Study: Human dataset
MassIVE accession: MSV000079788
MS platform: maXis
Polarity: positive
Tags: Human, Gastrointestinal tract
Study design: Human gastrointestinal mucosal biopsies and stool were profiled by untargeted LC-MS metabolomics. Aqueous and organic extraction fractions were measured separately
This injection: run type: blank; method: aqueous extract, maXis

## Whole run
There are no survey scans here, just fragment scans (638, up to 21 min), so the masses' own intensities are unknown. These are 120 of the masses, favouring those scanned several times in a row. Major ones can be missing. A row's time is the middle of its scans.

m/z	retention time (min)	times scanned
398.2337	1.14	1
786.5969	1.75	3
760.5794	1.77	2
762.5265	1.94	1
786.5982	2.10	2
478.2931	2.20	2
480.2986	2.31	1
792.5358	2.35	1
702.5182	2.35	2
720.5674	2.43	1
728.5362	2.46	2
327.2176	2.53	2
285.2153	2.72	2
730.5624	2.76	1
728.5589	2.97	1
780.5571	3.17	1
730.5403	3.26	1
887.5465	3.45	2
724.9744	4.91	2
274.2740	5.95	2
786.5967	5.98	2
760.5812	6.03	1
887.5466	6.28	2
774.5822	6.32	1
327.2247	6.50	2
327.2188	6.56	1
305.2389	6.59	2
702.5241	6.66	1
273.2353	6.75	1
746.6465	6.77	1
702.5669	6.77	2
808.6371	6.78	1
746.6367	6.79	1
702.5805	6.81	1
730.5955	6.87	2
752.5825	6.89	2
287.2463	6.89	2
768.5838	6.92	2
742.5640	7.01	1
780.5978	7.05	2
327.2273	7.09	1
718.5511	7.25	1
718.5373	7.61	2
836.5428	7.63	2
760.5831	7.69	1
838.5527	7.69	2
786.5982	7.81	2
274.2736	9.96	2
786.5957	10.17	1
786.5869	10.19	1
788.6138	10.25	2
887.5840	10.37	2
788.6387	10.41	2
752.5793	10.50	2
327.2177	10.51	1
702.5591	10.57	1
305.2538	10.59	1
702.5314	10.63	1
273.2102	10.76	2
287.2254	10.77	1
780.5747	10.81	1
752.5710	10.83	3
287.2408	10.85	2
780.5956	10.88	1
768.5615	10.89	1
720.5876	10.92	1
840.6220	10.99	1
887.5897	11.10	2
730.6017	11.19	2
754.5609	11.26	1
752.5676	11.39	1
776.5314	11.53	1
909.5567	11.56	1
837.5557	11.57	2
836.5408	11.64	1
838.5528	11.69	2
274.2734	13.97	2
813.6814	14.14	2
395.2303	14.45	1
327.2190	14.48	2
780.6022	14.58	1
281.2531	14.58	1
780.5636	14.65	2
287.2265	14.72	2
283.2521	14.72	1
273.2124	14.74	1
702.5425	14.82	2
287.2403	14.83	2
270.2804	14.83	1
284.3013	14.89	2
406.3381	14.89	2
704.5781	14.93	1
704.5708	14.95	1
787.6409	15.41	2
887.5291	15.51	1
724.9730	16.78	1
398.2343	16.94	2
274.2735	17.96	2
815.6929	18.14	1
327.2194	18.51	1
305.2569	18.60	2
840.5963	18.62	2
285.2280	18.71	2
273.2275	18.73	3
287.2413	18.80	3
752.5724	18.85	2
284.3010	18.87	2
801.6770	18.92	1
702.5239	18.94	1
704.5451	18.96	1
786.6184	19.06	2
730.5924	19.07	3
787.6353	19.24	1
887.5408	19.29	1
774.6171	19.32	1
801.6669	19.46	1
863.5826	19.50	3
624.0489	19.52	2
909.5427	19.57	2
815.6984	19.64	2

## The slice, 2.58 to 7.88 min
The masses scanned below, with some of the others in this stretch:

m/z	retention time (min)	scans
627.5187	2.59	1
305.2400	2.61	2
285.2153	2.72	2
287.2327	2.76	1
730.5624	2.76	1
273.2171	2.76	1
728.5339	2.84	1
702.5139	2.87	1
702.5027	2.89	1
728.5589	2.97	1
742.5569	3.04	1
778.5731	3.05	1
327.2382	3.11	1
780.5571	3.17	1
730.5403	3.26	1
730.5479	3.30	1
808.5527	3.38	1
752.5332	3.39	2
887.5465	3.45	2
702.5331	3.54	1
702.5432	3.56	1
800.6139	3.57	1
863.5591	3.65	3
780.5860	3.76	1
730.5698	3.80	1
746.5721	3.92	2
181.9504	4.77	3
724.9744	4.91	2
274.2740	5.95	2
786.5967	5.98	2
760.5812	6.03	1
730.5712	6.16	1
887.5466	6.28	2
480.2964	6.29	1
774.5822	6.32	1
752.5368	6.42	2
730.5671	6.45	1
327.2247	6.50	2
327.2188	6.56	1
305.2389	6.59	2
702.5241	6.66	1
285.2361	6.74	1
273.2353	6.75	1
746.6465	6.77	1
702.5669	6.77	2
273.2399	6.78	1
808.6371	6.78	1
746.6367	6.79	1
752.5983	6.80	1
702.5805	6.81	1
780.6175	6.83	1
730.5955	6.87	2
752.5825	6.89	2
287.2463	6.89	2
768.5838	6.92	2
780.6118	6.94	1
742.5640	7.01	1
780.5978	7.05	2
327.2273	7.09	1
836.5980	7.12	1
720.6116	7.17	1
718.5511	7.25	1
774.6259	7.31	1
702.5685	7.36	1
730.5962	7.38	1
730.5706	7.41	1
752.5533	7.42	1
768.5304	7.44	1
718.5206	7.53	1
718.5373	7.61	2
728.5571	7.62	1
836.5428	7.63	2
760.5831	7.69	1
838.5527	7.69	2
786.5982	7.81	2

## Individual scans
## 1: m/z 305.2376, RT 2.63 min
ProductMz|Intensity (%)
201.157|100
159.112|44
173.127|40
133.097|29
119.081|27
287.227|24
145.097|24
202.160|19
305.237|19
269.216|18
Precursor loses H2O to 287.227, 2 H2O to 269.216.

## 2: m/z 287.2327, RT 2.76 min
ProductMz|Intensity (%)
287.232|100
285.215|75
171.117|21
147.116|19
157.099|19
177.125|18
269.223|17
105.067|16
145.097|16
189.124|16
Precursor loses H2O to 269.223. Formula candidates: C15H31N2O3+ 0.60. The first would be C15H30N2O3 as [M+H]+. If C15H31N2O3+: assigned ions: 269.223 C15H29N2O2+, 189.124 C8H17N2O3+, 147.116 C11H15+, 145.097 C6H13N2O2+.

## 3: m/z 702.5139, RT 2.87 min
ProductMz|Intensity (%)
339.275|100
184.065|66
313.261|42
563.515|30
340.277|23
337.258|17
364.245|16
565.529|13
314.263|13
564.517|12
Not annotated.

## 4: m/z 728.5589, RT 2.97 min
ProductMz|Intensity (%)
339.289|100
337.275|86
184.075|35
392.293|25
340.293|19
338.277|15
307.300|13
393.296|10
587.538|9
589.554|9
Composition C41H79NO7P+; not identified further. Likely class: Glycerophospholipids.
Peak assignments:
- 307.300: C21H39O+
- 337.275: C21H37O3+
- 339.289: C21H39O3+
- 587.538: C39H71O3+
- 589.554: C39H73O3+

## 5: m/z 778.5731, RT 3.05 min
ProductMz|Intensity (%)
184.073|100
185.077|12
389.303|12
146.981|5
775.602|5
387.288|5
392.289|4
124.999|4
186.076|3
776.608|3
Likely formula C45H80NO7P ([M+H]+, ion C45H81NO7P+).
Peak assignments:
- 387.288: C25H39O3+
- 389.303: C25H41O3+

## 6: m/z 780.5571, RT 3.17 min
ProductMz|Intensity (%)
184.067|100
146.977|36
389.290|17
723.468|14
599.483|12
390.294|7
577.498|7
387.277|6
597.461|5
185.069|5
Tentative composition C44H79NO8P+. Much of the strong signal is not assigned to this ion.

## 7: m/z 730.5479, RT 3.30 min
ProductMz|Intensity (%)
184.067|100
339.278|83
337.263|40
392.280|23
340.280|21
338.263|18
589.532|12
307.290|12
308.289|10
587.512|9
Precursor loses C2H8NO4P to 589.532.

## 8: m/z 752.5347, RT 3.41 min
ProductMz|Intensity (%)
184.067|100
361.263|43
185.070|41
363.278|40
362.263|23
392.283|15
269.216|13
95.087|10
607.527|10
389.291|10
No confident match or formula.

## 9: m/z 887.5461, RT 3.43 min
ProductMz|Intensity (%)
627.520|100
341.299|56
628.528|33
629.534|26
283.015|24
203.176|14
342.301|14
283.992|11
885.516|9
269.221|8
Not annotated.

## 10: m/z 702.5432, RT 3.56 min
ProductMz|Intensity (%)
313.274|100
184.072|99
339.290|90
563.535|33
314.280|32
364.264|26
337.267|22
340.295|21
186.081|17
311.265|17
Tentative composition C39H77NO7P+.
Peak assignments:
- 313.274: C19H37O3+
- 339.290: C21H39O3+
- 364.264: C25H34NO+

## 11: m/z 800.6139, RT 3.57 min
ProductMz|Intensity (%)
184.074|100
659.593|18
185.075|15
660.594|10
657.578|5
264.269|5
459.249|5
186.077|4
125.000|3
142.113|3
Composition C45H87NO8P+; not identified further. Likely class: Glycerophospholipids.
Peak assignments:
- 264.269: C18H34N+
- 459.249: C23H40O7P+
- 657.578: C43H77O4+
- 659.593: C43H79O4+
- 660.594: C42H78NO4+

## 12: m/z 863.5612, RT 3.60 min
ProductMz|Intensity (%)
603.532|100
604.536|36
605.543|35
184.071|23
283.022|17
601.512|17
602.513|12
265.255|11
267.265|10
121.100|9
Likely formula C45H83O13P ([M+H]+, ion C45H84O13P+). Likely class: Glycerophospholipids.
Peak assignments:
- 121.100: C9H13+
- 603.532: C39H71O4+

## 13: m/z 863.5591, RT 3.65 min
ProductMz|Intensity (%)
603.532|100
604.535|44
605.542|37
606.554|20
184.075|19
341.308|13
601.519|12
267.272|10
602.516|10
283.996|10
Likely the lipid PI 36:2 (C45H83O13P, [M+H]+).
Peak assignments:
- 601.519: C39H69O4+
- 603.532: C39H71O4+

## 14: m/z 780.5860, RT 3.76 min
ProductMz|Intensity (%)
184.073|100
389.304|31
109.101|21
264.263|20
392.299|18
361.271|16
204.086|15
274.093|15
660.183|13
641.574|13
Tentative composition C45H83NO7P+. Likely class: Glycerophospholipids.
Peak assignments:
- 109.101: C8H13+
- 361.271: C23H37O3+
- 389.304: C25H41O3+

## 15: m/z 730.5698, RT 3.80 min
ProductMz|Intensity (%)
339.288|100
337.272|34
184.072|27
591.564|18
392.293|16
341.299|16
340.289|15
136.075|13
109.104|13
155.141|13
Likely formula C41H80NO7P ([M+H]+, ion C41H81NO7P+). Likely class: Glycerophospholipids.
Peak assignments:
- 136.075: C8H10NO+
- 337.272: C21H37O3+
- 339.288: C21H39O3+

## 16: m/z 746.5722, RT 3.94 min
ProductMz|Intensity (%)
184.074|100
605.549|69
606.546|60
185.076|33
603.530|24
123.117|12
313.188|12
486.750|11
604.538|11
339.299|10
Tentative composition C41H81NO8P+. Likely class: Glycerophospholipids.
Peak assignments:
- 123.117: C9H15+
- 603.530: C39H71O4+
- 604.538: C35H75NO4P+
- 605.549: C39H73O4+
- 606.546: C38H72NO4+

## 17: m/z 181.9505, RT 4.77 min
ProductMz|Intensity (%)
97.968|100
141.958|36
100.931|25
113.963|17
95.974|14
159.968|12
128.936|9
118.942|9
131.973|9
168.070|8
Reads as inorganic or metal-containing ion.

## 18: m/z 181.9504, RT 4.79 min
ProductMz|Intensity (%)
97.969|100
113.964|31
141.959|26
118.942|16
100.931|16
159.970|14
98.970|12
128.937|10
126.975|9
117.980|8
Reads as inorganic or metal-containing ion.

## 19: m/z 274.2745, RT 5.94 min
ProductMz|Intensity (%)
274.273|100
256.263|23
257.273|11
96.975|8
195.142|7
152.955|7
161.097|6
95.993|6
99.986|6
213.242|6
Tentative composition C16H36NO2+.

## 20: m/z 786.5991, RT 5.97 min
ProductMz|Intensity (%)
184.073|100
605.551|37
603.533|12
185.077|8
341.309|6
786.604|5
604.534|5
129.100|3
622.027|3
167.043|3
PC 36:2, C44H84NO8P, [M+H]+; phosphatidylcholine by its class-specific fragments.
Peak assignments:
- 603.533: C39H71O4+
- 605.551: C39H73O4+
- 786.604: C44H85NO8P+ (precursor)

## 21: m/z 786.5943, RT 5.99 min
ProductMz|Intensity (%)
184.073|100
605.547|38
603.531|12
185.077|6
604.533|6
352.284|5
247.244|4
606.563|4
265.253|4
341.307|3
Lipid: PC 36:2 (C44H84NO8P, [M+H]+). Only the total of carbons and double bonds is known.
Peak assignments:
- 352.284: C21H38NO3+
- 603.531: C39H71O4+
- 605.547: C39H73O4+

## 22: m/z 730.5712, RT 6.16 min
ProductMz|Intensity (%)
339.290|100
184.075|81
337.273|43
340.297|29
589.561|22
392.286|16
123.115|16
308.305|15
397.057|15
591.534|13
Tentative composition C41H81NO7P+.
Peak assignments:
- 337.273: C21H37O3+
- 339.290: C21H39O3+
- 591.534: C38H71O4+

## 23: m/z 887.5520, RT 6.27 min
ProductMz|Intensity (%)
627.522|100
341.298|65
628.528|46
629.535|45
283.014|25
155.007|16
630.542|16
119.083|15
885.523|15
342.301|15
A weak lead: PI 36:1, C45H85O13P, [M+Na]+. A better scan would help confirm this.

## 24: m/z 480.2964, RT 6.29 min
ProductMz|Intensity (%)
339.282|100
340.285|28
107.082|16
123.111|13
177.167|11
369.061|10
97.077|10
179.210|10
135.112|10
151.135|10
By mass alone: 97.077 C5H9N2+.

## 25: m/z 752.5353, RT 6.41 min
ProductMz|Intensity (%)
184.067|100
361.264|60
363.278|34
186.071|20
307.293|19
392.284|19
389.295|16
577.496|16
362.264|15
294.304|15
No confident match or formula.

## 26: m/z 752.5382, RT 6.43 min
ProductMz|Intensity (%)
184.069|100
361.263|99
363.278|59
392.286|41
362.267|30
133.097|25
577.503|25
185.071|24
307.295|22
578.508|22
Unknown.

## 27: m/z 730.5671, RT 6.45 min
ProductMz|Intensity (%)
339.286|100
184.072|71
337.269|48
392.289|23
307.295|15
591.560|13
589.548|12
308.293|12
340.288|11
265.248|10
Composition C41H81NO7P+; not identified further. Likely class: Glycerophospholipids.
Peak assignments:
- 308.293: C20H38NO+
- 339.286: C21H39O3+
- 392.289: C20H43NO4P+

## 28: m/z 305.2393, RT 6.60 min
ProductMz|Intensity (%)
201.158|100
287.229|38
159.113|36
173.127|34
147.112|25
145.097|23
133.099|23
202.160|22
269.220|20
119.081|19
Precursor loses H2O to 287.229, 2 H2O to 269.220.

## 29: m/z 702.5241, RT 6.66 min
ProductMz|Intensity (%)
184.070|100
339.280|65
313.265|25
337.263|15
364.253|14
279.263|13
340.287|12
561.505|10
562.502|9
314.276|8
Not annotated.

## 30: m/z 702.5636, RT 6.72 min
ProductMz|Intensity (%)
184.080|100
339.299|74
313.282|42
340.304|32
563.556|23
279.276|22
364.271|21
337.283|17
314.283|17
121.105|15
No annotation.

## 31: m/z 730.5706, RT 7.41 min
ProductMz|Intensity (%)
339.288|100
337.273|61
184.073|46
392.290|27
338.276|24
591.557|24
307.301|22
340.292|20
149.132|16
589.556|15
Composition C41H81NO7P+; not identified further. Likely class: Glycerophospholipids.
Peak assignments:
- 149.132: C11H17+
- 307.301: C21H39O+
- 337.273: C21H37O3+
- 339.288: C21H39O3+
- 392.290: C20H43NO4P+
- 589.556: C39H73O3+

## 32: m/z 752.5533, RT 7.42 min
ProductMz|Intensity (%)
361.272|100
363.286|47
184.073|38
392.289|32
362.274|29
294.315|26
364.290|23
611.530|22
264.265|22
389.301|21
Composition C41H80NNaO7P+; not identified further. Likely class: Glycerophospholipids. This ion alone may not settle the call.
Peak assignments:
- 264.265: C16H35NNa+
- 294.315: C20H40N+

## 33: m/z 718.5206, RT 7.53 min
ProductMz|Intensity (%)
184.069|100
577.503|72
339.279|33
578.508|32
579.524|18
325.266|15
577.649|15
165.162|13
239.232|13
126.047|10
Precursor loses C2H8NO4P to 577.503.

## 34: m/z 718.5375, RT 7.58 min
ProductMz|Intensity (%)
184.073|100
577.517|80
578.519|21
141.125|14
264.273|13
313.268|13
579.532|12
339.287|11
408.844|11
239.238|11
Composition C39H77NO8P+; not identified further. Likely class: Glycerophospholipids.
Peak assignments:
- 239.238: C16H31O+
- 339.287: C21H39O3+
- 577.517: C37H69O4+
- 579.532: C37H71O4+

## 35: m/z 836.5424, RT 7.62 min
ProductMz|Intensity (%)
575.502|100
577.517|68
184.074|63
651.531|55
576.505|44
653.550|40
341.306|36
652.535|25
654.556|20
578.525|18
[M+H]+ of PS 40:6, C46H78NO10P (rule-based lipid annotation).
Peak assignments:
- 341.306: C21H41O3+
- 575.502: C37H67O4+
- 577.517: C37H69O4+
- 653.550: C43H73O4+

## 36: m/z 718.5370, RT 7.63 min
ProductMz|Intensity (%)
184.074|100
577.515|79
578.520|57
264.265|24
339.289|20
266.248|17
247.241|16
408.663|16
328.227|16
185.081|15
Composition C39H77NO8P+; not identified further.
Peak assignments:
- 185.081: C9H13O4+
- 247.241: C18H31+
- 266.248: C17H32NO+
- 328.227: C21H30NO2+
- 339.289: C21H39O3+
- 577.515: C37H69O4+

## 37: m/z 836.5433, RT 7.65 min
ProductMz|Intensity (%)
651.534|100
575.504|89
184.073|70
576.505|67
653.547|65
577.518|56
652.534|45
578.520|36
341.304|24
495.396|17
phosphatidylserine; PS 40:6; C46H78NO10P; [M+H]+.
Peak assignments:
- 341.304: C21H41O3+
- 495.396: C30H56O3P+
- 575.504: C37H67O4+
- 576.505: C33H71NO4P+
- 577.518: C37H69O4+
- 653.547: C43H73O4+

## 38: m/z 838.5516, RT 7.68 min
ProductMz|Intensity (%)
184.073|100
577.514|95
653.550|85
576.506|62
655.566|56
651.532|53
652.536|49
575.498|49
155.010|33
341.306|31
Not annotated.

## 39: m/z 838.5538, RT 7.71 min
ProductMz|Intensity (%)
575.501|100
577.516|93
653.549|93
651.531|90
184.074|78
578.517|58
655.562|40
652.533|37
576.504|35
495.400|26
Likely the lipid PS 40:5 (C46H80NO10P, [M+H]+).
Peak assignments:
- 495.400: C30H55O5+
- 575.501: C37H67O4+
- 577.516: C37H69O4+
- 655.562: C43H75O4+

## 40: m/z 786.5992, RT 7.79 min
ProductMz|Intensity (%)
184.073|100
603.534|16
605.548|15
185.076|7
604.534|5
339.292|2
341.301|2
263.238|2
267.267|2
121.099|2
Level 3: PC 36:2 | C44H84NO8P | [M+H]+.
Peak assignments:
- 603.534: C39H71O4+
- 605.548: C39H73O4+

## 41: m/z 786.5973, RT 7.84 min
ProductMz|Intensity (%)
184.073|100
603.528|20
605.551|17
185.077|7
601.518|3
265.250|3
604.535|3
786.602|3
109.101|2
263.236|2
PC 36:2, C44H84NO8P, [M+H]+; phosphatidylcholine by its class-specific fragments. Sum composition; the individual chains are not resolved.
Peak assignments:
- 605.551: C39H73O4+
- 786.602: C44H85NO8P+ (precursor)

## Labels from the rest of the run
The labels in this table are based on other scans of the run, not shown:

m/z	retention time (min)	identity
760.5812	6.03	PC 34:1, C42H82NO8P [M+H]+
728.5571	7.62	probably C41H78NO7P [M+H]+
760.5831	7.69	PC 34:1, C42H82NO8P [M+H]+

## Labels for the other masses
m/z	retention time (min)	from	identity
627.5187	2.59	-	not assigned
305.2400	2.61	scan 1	not assigned
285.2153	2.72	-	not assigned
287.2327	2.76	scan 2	not assigned
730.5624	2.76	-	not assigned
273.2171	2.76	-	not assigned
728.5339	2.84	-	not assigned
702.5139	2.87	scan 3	not assigned
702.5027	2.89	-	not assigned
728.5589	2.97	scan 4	C41H79NO7P+
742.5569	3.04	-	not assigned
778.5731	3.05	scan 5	probably C45H80NO7P [M+H]+
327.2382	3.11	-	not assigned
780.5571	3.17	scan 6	tentatively C44H79NO8P+ (the spectrum may be mixed)
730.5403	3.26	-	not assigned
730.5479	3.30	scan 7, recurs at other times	not assigned (perhaps background, or a peak's tail)
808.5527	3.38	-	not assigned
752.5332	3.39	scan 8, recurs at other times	not assigned (perhaps background, or a peak's tail)
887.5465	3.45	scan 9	not assigned
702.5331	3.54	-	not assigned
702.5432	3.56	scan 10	tentatively C39H77NO7P+
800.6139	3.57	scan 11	C45H87NO8P+
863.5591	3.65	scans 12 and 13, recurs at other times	likely PI 36:2, C45H83O13P [M+H]+ (perhaps background, or a peak's tail)
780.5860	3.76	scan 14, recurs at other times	tentatively C45H83NO7P+ (perhaps background, or a peak's tail)
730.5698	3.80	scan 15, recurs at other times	probably C41H80NO7P [M+H]+ (perhaps background, or a peak's tail)
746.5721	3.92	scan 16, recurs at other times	tentatively C41H81NO8P+ (perhaps background, or a peak's tail)
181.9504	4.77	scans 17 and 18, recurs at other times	probably an inorganic or metal-containing ion (perhaps background, or a peak's tail)
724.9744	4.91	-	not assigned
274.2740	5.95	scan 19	tentatively C16H36NO2+
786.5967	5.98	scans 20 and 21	PC 36:2, C44H84NO8P [M+H]+
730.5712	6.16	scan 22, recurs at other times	tentatively C41H81NO7P+ (perhaps background, or a peak's tail)
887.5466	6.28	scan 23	tentatively PI 36:1, C45H85O13P [M+Na]+
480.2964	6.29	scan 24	not assigned
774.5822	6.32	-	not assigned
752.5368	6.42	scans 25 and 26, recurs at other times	not assigned (perhaps background, or a peak's tail)
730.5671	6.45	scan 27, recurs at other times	C41H81NO7P+ (perhaps background, or a peak's tail)
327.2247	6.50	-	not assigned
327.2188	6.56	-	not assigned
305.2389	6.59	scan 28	not assigned
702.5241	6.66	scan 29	not assigned
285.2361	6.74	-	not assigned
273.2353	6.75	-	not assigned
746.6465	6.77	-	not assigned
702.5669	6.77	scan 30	not assigned
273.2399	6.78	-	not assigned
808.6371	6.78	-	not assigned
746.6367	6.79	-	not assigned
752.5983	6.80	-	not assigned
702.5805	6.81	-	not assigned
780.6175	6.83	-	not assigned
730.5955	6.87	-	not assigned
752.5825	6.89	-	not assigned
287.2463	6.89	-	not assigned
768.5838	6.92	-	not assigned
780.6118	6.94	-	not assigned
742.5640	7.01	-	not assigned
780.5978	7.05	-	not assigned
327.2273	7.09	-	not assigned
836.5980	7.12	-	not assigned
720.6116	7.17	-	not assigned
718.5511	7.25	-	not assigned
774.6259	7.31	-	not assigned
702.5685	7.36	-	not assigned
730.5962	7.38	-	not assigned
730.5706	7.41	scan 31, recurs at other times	C41H81NO7P+ (perhaps background, or a peak's tail)
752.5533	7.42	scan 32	probably C41H80NNaO7P+
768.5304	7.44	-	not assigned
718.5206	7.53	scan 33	not assigned
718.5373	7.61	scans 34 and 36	C39H77NO8P+
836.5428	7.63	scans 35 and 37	PS 40:6, C46H78NO10P [M+H]+
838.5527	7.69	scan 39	likely PS 40:5, C46H80NO10P [M+H]+
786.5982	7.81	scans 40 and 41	PC 36:2, C44H84NO8P [M+H]+